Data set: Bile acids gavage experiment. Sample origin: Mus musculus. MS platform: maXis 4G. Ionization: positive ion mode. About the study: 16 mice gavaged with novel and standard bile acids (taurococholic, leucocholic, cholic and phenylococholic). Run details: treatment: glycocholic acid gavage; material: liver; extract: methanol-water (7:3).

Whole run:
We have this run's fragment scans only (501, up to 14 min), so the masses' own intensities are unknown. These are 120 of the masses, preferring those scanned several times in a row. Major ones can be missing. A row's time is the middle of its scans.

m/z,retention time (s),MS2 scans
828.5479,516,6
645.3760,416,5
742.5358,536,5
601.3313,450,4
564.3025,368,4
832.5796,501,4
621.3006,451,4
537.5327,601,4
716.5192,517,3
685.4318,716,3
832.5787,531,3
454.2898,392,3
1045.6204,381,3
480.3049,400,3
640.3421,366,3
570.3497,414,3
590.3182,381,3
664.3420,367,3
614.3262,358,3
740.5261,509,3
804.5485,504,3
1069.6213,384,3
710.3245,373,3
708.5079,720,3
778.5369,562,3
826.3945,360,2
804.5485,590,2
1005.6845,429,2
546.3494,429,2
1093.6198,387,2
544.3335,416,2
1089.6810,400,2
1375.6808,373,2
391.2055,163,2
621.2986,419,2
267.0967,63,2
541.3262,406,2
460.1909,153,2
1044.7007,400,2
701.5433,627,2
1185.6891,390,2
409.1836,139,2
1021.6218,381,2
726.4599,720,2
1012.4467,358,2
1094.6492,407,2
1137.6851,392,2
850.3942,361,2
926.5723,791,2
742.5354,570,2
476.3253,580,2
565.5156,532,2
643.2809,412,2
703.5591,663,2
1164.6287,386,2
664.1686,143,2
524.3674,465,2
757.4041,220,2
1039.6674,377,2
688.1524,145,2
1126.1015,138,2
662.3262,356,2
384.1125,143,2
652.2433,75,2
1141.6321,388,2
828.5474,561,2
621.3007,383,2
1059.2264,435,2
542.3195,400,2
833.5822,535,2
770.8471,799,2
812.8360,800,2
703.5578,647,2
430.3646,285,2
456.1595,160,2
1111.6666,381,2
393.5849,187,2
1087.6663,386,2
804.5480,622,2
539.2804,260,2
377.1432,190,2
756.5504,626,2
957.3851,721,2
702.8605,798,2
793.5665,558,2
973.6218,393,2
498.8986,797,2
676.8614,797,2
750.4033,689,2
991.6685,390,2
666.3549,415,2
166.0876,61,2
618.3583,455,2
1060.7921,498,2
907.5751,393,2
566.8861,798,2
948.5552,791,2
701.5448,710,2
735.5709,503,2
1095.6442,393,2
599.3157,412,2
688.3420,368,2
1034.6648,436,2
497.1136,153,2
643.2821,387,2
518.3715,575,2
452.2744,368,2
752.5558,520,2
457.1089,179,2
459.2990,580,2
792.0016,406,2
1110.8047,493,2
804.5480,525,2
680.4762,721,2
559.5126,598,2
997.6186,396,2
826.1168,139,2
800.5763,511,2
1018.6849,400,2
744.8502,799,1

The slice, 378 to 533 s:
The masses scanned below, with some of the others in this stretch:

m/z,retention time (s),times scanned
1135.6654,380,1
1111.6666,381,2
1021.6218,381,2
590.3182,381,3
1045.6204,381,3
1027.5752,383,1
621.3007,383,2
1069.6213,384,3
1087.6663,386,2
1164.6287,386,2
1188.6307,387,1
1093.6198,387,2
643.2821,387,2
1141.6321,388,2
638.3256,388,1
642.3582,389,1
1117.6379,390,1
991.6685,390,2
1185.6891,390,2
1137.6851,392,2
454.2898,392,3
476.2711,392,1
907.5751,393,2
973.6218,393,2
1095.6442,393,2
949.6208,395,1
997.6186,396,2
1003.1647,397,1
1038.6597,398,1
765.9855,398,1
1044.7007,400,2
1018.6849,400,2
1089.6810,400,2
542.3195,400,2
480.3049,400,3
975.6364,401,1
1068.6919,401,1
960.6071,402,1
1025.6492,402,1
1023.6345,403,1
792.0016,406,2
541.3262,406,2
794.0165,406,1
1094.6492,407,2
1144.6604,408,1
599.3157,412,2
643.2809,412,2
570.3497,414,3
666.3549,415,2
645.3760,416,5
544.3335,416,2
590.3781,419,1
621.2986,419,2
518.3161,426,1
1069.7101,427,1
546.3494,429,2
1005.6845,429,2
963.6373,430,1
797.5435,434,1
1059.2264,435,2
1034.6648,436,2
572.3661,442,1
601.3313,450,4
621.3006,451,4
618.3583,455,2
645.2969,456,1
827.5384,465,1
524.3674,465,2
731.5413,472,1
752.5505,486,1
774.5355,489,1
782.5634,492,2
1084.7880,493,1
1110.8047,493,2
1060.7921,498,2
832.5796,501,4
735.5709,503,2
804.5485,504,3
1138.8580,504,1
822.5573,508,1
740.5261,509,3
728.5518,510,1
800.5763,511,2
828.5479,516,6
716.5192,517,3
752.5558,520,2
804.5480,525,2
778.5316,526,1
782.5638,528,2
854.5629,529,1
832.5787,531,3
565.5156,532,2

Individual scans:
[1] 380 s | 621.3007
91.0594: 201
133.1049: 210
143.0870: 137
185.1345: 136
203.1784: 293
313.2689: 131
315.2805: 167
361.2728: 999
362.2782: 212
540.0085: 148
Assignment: Composition C27H51NaO12P+; not identified further. Another ion of the same compound would help confirm this. Confidence 0.94.
Peak assignments: m/z 143.0870 C11H11+

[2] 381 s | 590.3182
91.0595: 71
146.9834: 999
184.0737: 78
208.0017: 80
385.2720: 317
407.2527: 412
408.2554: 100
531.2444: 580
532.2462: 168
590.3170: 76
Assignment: A weak lead: LPC 22:6, C30H50NO7P, [M+Na]+. Confidence 0.64.
Peak assignments: m/z 590.3170 C30H50NNaO7P+ (precursor) | m/z 146.9834 C4H4O4P+

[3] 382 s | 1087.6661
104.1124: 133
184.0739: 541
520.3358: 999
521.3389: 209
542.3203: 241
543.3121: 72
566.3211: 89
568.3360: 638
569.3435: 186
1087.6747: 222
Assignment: Composition C56H101N2O14P2+; not identified further. This scan alone may not settle the call. Some main peaks are unassigned, so the spectrum may be mixed.

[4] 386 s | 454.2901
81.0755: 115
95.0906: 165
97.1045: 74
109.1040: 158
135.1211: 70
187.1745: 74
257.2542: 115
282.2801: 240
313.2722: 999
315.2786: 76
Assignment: Fragments are those of a lysophosphatidylethanolamine. Mass fits LPE 16:0, C21H44NO7P, as [M+H]+.
Peak assignments: m/z 313.2722 C19H37O3+ | m/z 282.2801 C18H36NO+

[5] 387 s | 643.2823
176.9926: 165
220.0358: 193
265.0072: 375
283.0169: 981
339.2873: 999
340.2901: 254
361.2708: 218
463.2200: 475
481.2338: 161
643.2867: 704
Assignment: Probably LPI 20:4, C29H49O12P, as [M+Na]+. Confidence 0.74.
Peak assignments: m/z 643.2867 C29H49NaO12P+ (precursor) | m/z 481.2338 C23H39NaO7P+ | m/z 361.2708 C21H38NaO3+ | m/z 176.9926 C3H7NaO5P+

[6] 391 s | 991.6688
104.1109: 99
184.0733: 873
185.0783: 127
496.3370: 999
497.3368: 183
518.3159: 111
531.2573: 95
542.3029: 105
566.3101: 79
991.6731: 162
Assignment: Composition C48H101N2O14P2+; not identified further. Confidence 0.98.

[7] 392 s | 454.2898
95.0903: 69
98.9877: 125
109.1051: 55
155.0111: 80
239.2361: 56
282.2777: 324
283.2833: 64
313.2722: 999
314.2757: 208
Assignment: [M+H]+ of LPE 16:0, C21H44NO7P (rule-based lipid annotation). The spectrum gives chain length, not branching or attachment site.
Peak assignments: m/z 313.2722 C19H37O3+ | m/z 282.2777 C18H36NO+ | m/z 239.2361 C16H31O+ | m/z 155.0111 C3H8O5P+

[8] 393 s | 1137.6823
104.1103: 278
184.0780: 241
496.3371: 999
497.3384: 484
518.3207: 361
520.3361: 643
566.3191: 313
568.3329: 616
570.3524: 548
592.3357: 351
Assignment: Tentative composition C60H101N2O14P2+. What was isolated is the M+2 isotope of that ion.

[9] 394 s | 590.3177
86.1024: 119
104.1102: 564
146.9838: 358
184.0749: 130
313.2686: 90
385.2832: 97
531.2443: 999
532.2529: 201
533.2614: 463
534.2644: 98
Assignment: Composition C30H50NNaO7P+; not identified further.

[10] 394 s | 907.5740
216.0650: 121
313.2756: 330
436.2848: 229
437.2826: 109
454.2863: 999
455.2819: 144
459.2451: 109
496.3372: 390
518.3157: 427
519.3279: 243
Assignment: Comes out with scan 4, and together they fit one molecule, C21H44NO7P, as [M+H]+ there and [2M+H]+ here. The ion is then C42H89N2O14P2+.

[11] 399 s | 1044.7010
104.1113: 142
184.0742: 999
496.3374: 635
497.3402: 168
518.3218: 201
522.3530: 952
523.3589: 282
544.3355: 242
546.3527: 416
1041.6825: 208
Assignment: Tentative composition C52H105N2O14P2+. What was isolated is the M+1 isotope of that ion.

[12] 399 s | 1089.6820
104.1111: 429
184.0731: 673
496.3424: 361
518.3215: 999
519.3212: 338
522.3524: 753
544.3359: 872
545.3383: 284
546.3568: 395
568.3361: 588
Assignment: Tentative composition C54H104N2NaO14P2+. Another ion of the same compound would help confirm this. Some main peaks are unassigned, so the spectrum may be mixed.

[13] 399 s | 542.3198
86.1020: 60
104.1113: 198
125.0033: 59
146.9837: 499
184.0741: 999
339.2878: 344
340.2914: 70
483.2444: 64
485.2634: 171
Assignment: Probably LPC 20:5, C28H48NO7P, as [M+H]+. This scan alone may not settle the call. Confidence 0.75.
Peak assignments: m/z 485.2634 C25H42O7P+ (C3H7N lost) | m/z 339.2878 C21H39O3+ | m/z 146.9837 C4H4O4P+

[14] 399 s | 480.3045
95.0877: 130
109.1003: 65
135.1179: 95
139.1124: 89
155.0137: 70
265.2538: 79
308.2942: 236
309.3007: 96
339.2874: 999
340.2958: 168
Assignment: Ion C23H47NO7P+, likely [M+H]+ of C23H46NO7P; structure open. This scan alone may not settle the call. Confidence 0.88.
Peak assignments: m/z 339.2874 C21H39O3+ | m/z 308.2942 C20H38NO+ | m/z 265.2538 C18H33O+ | m/z 139.1124 C9H15O+ | m/z 135.1179 C10H15+ | m/z 109.1003 C8H13+

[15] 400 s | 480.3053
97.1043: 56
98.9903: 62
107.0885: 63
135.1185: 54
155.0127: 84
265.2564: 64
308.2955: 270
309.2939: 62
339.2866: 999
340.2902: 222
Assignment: [M+H]+ of LPE 18:1, C23H46NO7P (rule-based lipid annotation). The chain is known only by its carbons and double bonds.
Peak assignments: m/z 308.2955 C20H38NO+

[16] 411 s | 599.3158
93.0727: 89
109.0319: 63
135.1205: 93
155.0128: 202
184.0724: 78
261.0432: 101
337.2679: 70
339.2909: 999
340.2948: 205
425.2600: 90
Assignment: Probably LPI 18:1, C27H51O12P, as [M+H]+. Confidence 0.74.
Peak assignments: m/z 339.2909 C21H39O3+

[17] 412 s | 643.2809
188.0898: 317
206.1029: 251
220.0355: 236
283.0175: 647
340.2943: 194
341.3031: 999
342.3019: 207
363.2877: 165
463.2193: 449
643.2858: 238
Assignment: Comes out with scan 16, and together they fit one molecule, C27H51O12P, as [M+H]+ there and [M+2Na-H]+ here. Without that clue: A weak lead: LPI 20:4, C29H49O12P, [M+Na]+. This scan alone may not settle the call. Confidence 0.64.
Peak assignments: m/z 643.2858 C29H49NaO12P+ (precursor) | m/z 341.3031 C21H41O3+

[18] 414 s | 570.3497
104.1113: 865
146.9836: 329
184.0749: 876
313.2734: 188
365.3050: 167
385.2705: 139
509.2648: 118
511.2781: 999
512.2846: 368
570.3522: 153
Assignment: A weak lead: LPC 20:2, C28H54NO7P, [M+Na]+. Confidence 0.50.
Peak assignments: m/z 570.3522 C28H54NNaO7P+ (precursor) | m/z 511.2781 C25H45NaO7P+ (C3H9N lost) | m/z 313.2734 C19H37O3+ | m/z 146.9836 C4H4O4P+

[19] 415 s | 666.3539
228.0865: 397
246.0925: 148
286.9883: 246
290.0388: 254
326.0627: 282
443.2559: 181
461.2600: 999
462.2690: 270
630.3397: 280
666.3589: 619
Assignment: Ion C29H58NNaO12P+, likely [M+Na]+ of C29H58NO12P; structure open. Confidence 0.92.
Peak assignments: m/z 666.3589 C29H58NNaO12P+ (precursor) | m/z 443.2559 C21H41NaO6P+ | m/z 246.0925 C17H12NO+ | m/z 228.0865 C10H14NO5+
Possible structures for C29H58NO12P [M+Na]+ (probability): CCCCCCCCCCCCCCCCCC(=O)OCC(O)COP(=O)(O)OCCNCC1(O)OCC(O)C(O)C1O: 11% | CCCCCCCCCCCCCCCCCC(=O)OCC(O)COP(=O)(O)OCCNC1OC(CO)C(O)C(O)C1O (in silico): 5% | CCCCCCCCCCCCCCCCCC(=O)OC(CO)COP(=O)(O)OCCNCC1(O)OCC(O)C(O)C1O: 4% | not listed: 80%

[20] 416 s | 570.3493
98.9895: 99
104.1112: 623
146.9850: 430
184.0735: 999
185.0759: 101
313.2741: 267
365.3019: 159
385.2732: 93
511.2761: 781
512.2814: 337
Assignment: Composition C28H54NNaO7P+; not identified further. Confidence 0.97. Likely class: Glycerophospholipids.
Peak assignments: m/z 365.3019 C21H42NaO3+ | m/z 313.2741 C19H37O3+ | m/z 146.9850 C4H4O4P+

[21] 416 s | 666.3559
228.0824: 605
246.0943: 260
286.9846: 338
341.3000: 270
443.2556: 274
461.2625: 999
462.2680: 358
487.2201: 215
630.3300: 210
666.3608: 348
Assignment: Ion C29H58NNaO12P+, likely [M+Na]+ of C29H58NO12P; structure open. Confidence 0.91.
Peak assignments: m/z 666.3608 C29H58NNaO12P+ (precursor) | m/z 443.2556 C21H41NaO6P+ | m/z 246.0943 C8H17NNaO6+ | m/z 228.0824 C17H10N+
Possible structures for C29H58NO12P [M+Na]+ (probability): CCCCCCCCCCCCCCCCCC(=O)OCC(O)COP(=O)(O)OCCNCC1(O)OCC(O)C(O)C1O: 11% | CCCCCCCCCCCCCCCCCC(=O)OCC(O)COP(=O)(O)OCCNC1OC(CO)C(O)C(O)C1O (in silico): 5% | CCCCCCCCCCCCCCCCCC(=O)OC(CO)COP(=O)(O)OCCNCC1(O)OCC(O)C(O)C1O: 4% | not listed: 80%

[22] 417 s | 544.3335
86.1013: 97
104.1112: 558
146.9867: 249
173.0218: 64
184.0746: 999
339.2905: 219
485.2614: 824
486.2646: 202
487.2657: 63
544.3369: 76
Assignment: Composition C26H52NNaO7P+; not identified further. Confidence 1.00. Likely class: Glycerophospholipids.
Peak assignments: m/z 544.3369 C26H52NNaO7P+ (precursor) | m/z 485.2614 C23H43NaO7P+ (C3H9N lost) | m/z 339.2905 C21H39O3+

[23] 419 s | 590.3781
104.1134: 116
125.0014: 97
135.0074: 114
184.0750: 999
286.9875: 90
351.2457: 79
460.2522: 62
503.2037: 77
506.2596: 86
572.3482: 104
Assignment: Probably PC 22:2, C30H56NO8P, as [M+H]+. Confidence 0.72.
Peak assignments: m/z 572.3482 C30H53O8P+•

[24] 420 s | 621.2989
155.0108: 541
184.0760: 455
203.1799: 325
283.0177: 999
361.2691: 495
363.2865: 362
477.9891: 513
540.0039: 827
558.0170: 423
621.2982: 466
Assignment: No confident match or formula.

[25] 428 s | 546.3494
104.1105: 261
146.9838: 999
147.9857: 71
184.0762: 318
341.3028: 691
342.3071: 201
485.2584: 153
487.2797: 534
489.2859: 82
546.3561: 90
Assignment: Probably LPC 18:0, C26H54NO7P, as [M+Na]+. Confidence 0.76.
Peak assignments: m/z 546.3561 C26H54NNaO7P+ (precursor) | m/z 487.2797 C23H45NaO7P+ (C3H9N lost) | m/z 146.9838 C4H4O4P+

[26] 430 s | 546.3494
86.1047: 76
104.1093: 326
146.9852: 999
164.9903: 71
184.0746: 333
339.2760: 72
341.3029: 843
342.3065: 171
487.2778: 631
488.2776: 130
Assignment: Composition C26H54NNaO7P+; not identified further. Confidence 1.00.
Peak assignments: m/z 488.2776 C22H44NNaO7P+ (C4H10 lost) | m/z 487.2778 C23H45NaO7P+ (C3H9N lost) | m/z 341.3029 C21H41O3+ | m/z 146.9852 C4H4O4P+

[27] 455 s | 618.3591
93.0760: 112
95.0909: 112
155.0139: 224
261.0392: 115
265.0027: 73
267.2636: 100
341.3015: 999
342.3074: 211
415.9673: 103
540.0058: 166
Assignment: Tentative composition C27H57NO12P+.

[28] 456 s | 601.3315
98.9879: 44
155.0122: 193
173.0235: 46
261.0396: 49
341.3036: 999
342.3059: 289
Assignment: Probably LPI 18:0, C27H53O12P, as [M+H]+. Confidence 0.78.
Peak assignments: m/z 341.3036 C21H41O3+ | m/z 261.0396 C13H9O6+

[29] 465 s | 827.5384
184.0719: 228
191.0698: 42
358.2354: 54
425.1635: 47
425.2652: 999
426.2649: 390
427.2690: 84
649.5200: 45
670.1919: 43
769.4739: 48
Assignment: Composition C50H76NaO8+; not identified further. Confidence 0.92.
Peak assignments: m/z 426.2649 C23H38O7+• | m/z 425.2652 C25H38NaO4+ | m/z 425.1635 C24H25O7+ | m/z 191.0698 C11H11O3+

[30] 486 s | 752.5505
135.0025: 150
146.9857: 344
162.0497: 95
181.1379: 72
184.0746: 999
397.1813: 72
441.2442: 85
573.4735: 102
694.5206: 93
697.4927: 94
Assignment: Tentative composition C43H79NO7P+.
Peak assignments: m/z 694.5206 C40H73NO6P+ (C3H6O lost) | m/z 441.2442 C23H38O6P+ | m/z 146.9857 C4H4O4P+

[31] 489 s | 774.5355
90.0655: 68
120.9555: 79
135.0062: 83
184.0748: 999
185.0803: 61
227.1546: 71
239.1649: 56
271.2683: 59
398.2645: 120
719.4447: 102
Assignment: Level 4: C45H77NO7P+.
Peak assignments: m/z 239.1649 C14H23O3+

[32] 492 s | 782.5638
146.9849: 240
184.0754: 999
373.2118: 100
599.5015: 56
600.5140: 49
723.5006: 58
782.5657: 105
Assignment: Composition C42H82NNaO8P+; not identified further. Confidence 0.97.
Peak assignments: m/z 782.5657 C42H82NNaO8P+ (precursor) | m/z 146.9849 C4H4O4P+

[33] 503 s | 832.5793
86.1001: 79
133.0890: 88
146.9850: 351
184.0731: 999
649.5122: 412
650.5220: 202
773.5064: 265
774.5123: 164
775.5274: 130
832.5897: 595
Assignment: Tentative composition C46H84NNaO8P+. Confidence 0.61.
Peak assignments: m/z 832.5897 C46H84NNaO8P+ (precursor) | m/z 775.5274 C43H77NaO8P+ (C3H7N lost) | m/z 774.5123 C43H76NaO8P+• | m/z 773.5064 C43H75NaO8P+ (C3H9N lost) | m/z 650.5220 C37H74NNaO4P+ | m/z 146.9850 C4H4O4P+

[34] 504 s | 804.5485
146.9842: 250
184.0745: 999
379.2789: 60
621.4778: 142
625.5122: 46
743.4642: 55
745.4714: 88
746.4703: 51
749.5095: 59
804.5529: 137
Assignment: Ion C46H79NO8P+, likely [M+H]+ of C46H78NO8P; structure open. Confidence 0.87.
Peak assignments: m/z 804.5529 C46H79NO8P+ (precursor) | m/z 749.5095 C43H74O8P+ (C3H5N lost) | m/z 146.9842 C4H4O4P+

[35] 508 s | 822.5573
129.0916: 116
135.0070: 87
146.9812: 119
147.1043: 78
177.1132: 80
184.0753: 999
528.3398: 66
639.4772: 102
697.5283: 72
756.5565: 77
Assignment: Composition C44H82NNaO9P+; not identified further. Another ion of the same compound would help confirm this. Confidence 0.91.
Peak assignments: m/z 528.3398 C26H52NNaO6P+ | m/z 146.9812 C2H5NaO4P+ | m/z 129.0916 C7H13O2+

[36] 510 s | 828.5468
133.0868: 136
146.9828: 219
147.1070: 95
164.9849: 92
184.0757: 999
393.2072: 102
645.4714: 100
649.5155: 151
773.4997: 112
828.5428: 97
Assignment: Ion C48H79NO8P+, likely [M+H]+ of C48H78NO8P; structure open. Confidence 0.74. Likely class: Glycerophospholipids.
Peak assignments: m/z 773.4997 C44H72NO8P+•

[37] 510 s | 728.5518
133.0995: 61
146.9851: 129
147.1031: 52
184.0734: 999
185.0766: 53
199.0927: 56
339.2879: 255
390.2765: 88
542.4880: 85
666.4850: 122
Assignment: A weak lead: PC 33:1, C41H80NO8P, [M+H-H2O]+. Confidence 0.58.
Peak assignments: m/z 666.4850 C38H69NO6P+ | m/z 390.2765 C20H41NO4P+ | m/z 339.2879 C21H39O3+ | m/z 146.9851 C4H4O4P+

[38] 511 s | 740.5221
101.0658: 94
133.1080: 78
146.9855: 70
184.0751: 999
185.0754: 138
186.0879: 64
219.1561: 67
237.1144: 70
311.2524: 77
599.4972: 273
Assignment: Tentative composition C41H75NO8P+. Confidence 0.77.
Peak assignments: m/z 186.0879 C5H17NO4P+ | m/z 146.9855 C4H4O4P+

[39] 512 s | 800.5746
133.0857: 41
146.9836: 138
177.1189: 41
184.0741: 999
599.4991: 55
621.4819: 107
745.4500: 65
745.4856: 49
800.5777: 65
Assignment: A weak lead: PC 36:3;O, C44H82NO9P, [M+H]+. Confidence 0.54.
Peak assignments: m/z 800.5777 C44H83NO9P+ (precursor) | m/z 146.9836 C4H4O4P+

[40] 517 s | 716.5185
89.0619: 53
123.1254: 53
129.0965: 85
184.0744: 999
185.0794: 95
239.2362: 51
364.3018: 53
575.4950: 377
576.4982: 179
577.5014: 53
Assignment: Composition C39H75NO8P+; not identified further. Confidence 1.00.
Peak assignments: m/z 364.3018 C26H38N+ | m/z 239.2362 C16H31O+

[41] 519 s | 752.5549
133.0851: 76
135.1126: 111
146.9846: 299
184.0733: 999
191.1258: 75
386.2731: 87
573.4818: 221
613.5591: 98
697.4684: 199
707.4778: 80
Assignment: Tentative composition C43H79NO7P+. Confidence 0.80. Likely class: Glycerophospholipids.
Peak assignments: m/z 613.5591 C41H73O3+ | m/z 146.9846 C4H4O4P+

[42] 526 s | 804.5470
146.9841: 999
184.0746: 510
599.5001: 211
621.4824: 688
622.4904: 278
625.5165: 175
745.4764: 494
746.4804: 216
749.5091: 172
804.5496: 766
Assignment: Ion C44H80NNaO8P+, likely [M+Na]+ of C44H80NO8P; structure open. Confidence 0.82.
Peak assignments: m/z 804.5496 C44H80NNaO8P+ (precursor) | m/z 745.4764 C41H71NaO8P+ (C3H9N lost) | m/z 622.4904 C35H70NNaO4P+ | m/z 146.9841 C4H4O4P+

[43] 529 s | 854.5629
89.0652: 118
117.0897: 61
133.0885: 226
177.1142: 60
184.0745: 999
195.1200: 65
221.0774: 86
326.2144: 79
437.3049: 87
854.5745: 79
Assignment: Fragments are those of a phosphatidylcholine. Mass fits PC 42:10, C50H80NO8P, as [M+H]+.
Peak assignments: m/z 854.5745 C50H81NO8P+ (precursor) | m/z 326.2144 C21H28NO2+

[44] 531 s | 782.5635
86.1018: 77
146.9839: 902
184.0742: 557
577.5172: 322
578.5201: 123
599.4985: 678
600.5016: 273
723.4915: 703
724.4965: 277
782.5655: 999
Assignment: Lipid PC 34:1 (C42H82NO8P, [M+Na]+); chains and positions are not fixed. Confidence 0.93.
Peak assignments: m/z 782.5655 C42H82NNaO8P+ (precursor) | m/z 723.4915 C39H73NaO8P+ (C3H9N lost) | m/z 146.9839 C4H4O4P+

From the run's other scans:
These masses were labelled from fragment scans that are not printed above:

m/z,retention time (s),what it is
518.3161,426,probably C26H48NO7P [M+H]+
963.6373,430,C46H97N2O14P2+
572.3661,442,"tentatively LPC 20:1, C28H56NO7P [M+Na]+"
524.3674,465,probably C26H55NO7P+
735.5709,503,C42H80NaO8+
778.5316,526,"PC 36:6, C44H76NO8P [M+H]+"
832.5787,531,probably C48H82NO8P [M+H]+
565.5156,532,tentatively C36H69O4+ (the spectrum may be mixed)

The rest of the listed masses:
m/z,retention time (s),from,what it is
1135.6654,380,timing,probably [2M+H]+ of the molecule that gives 590.3182 (tentatively LPC 22:6)
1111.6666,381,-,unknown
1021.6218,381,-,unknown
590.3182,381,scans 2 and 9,"tentatively LPC 22:6, C30H50NO7P [M+Na]+"
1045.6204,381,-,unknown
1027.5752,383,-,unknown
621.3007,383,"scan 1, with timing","probably C27H51NaO12P+, though it may just be [M+H]+ of the molecule that gives 643.2821 (likely LPI 20:4)"
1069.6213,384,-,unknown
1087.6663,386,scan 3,probably C56H101N2O14P2+ (the spectrum may be mixed)
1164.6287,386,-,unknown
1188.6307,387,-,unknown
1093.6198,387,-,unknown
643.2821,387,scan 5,"likely LPI 20:4, C29H49O12P [M+Na]+"
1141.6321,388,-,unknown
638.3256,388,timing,probably [M+NH4]+ of the molecule that gives 643.2821 (likely LPI 20:4)
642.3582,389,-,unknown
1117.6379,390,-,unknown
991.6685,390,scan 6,C48H101N2O14P2+
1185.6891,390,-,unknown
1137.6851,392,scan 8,perhaps an isotope peak of C60H101N2O14P2+
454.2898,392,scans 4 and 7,"LPE 16:0, C21H44NO7P [M+H]+"
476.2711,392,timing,probably [M+Na]+ of the molecule that gives 454.2898 (LPE 16:0)
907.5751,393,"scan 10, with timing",probably [2M+H]+ of the molecule that gives 454.2898 (LPE 16:0)
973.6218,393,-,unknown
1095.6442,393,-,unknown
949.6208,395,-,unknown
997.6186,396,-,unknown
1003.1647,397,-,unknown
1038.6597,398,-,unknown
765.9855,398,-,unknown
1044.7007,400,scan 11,perhaps an isotope peak of C52H105N2O14P2+
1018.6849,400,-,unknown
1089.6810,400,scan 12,tentatively C54H104N2NaO14P2+ (the spectrum may be mixed)
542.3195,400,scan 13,"likely LPC 20:5, C28H48NO7P [M+H]+"
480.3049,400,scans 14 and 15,"LPE 18:1, C23H46NO7P [M+H]+"
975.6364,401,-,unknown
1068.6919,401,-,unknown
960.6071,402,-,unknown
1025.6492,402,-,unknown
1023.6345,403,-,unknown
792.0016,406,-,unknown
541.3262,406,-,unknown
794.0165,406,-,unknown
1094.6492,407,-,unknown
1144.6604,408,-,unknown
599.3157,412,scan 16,"likely LPI 18:1, C27H51O12P [M+H]+"
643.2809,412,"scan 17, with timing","tentatively LPI 20:4, C29H49O12P [M+Na]+, though it may just be [M+2Na-H]+ of the molecule that gives 599.3157 (likely LPI 18:1)"
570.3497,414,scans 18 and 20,"tentatively LPC 20:2, C28H54NO7P [M+Na]+"
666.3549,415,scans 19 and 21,probably C29H58NO12P [M+Na]+
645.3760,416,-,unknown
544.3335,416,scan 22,C26H52NNaO7P+
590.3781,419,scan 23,"likely PC 22:2, C30H56NO8P [M+H]+"
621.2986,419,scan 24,unknown
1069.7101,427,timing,probably [2M+Na]+ of the molecule that gives 546.3494 (likely LPC 18:0)
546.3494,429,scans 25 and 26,"likely LPC 18:0, C26H54NO7P [M+Na]+"
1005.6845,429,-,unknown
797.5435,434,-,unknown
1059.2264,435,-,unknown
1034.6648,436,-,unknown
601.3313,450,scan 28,"likely LPI 18:0, C27H53O12P [M+H]+"
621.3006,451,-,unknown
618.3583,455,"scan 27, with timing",probably [M+NH4]+ of the molecule that gives 601.3313 (likely LPI 18:0)
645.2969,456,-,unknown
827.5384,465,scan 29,C50H76NaO8+
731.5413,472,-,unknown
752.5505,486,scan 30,tentatively C43H79NO7P+
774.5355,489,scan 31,C45H77NO7P+
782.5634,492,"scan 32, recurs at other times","C42H82NNaO8P+ (perhaps background, or a peak's tail)"
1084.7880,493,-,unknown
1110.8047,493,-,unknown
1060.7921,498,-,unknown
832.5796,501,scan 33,tentatively C46H84NNaO8P+
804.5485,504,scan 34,probably C46H78NO8P [M+H]+
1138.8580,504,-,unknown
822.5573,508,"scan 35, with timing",probably [M+Na]+ of the molecule that gives 800.5763 (tentatively PC 36:3;O)
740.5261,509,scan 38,tentatively C41H75NO8P+
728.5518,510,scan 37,"tentatively PC 33:1, C41H80NO8P [M+H-H2O]+"
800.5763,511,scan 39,"tentatively PC 36:3;O, C44H82NO9P [M+H]+"
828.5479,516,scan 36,probably C48H78NO8P [M+H]+
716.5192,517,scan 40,C39H75NO8P+
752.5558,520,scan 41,tentatively C43H79NO7P+
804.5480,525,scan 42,probably C44H80NO8P [M+Na]+
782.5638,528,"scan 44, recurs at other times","PC 34:1, C42H82NO8P [M+Na]+ (perhaps background, or a peak's tail)"
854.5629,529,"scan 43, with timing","PC 42:10, C50H80NO8P [M+H]+, though it may just be [M+Na]+ of the molecule that gives 832.5787 (C48H82NO8P)"

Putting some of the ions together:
- At 381 s, 2 masses probably come from one molecule, tentatively LPC 22:6 (C30H50NO7P): 590.3182 [M+Na]+ and 1135.6654 [2M+H]+.
- At 387 s, 2 masses probably come from one molecule, likely LPI 20:4 (C29H49O12P): 643.2821 [M+Na]+ and 638.3256 [M+NH4]+.
- At 392 s, 3 masses probably come from one molecule, LPE 16:0 (C21H44NO7P): 454.2898 [M+H]+, 476.2711 [M+Na]+ and 907.5751 [2M+H]+.
- At 429 s, 2 masses probably come from one molecule, likely LPC 18:0 (C26H54NO7P): 546.3494 [M+Na]+ and 1069.7101 [2M+Na]+.
- At 450 s, 2 masses probably come from one molecule, likely LPI 18:0 (C27H53O12P): 601.3313 [M+H]+ and 618.3583 [M+NH4]+.
- At 511 s, 2 masses probably come from one molecule, tentatively PC 36:3;O (C44H82NO9P): 800.5763 [M+H]+ and 822.5573 [M+Na]+.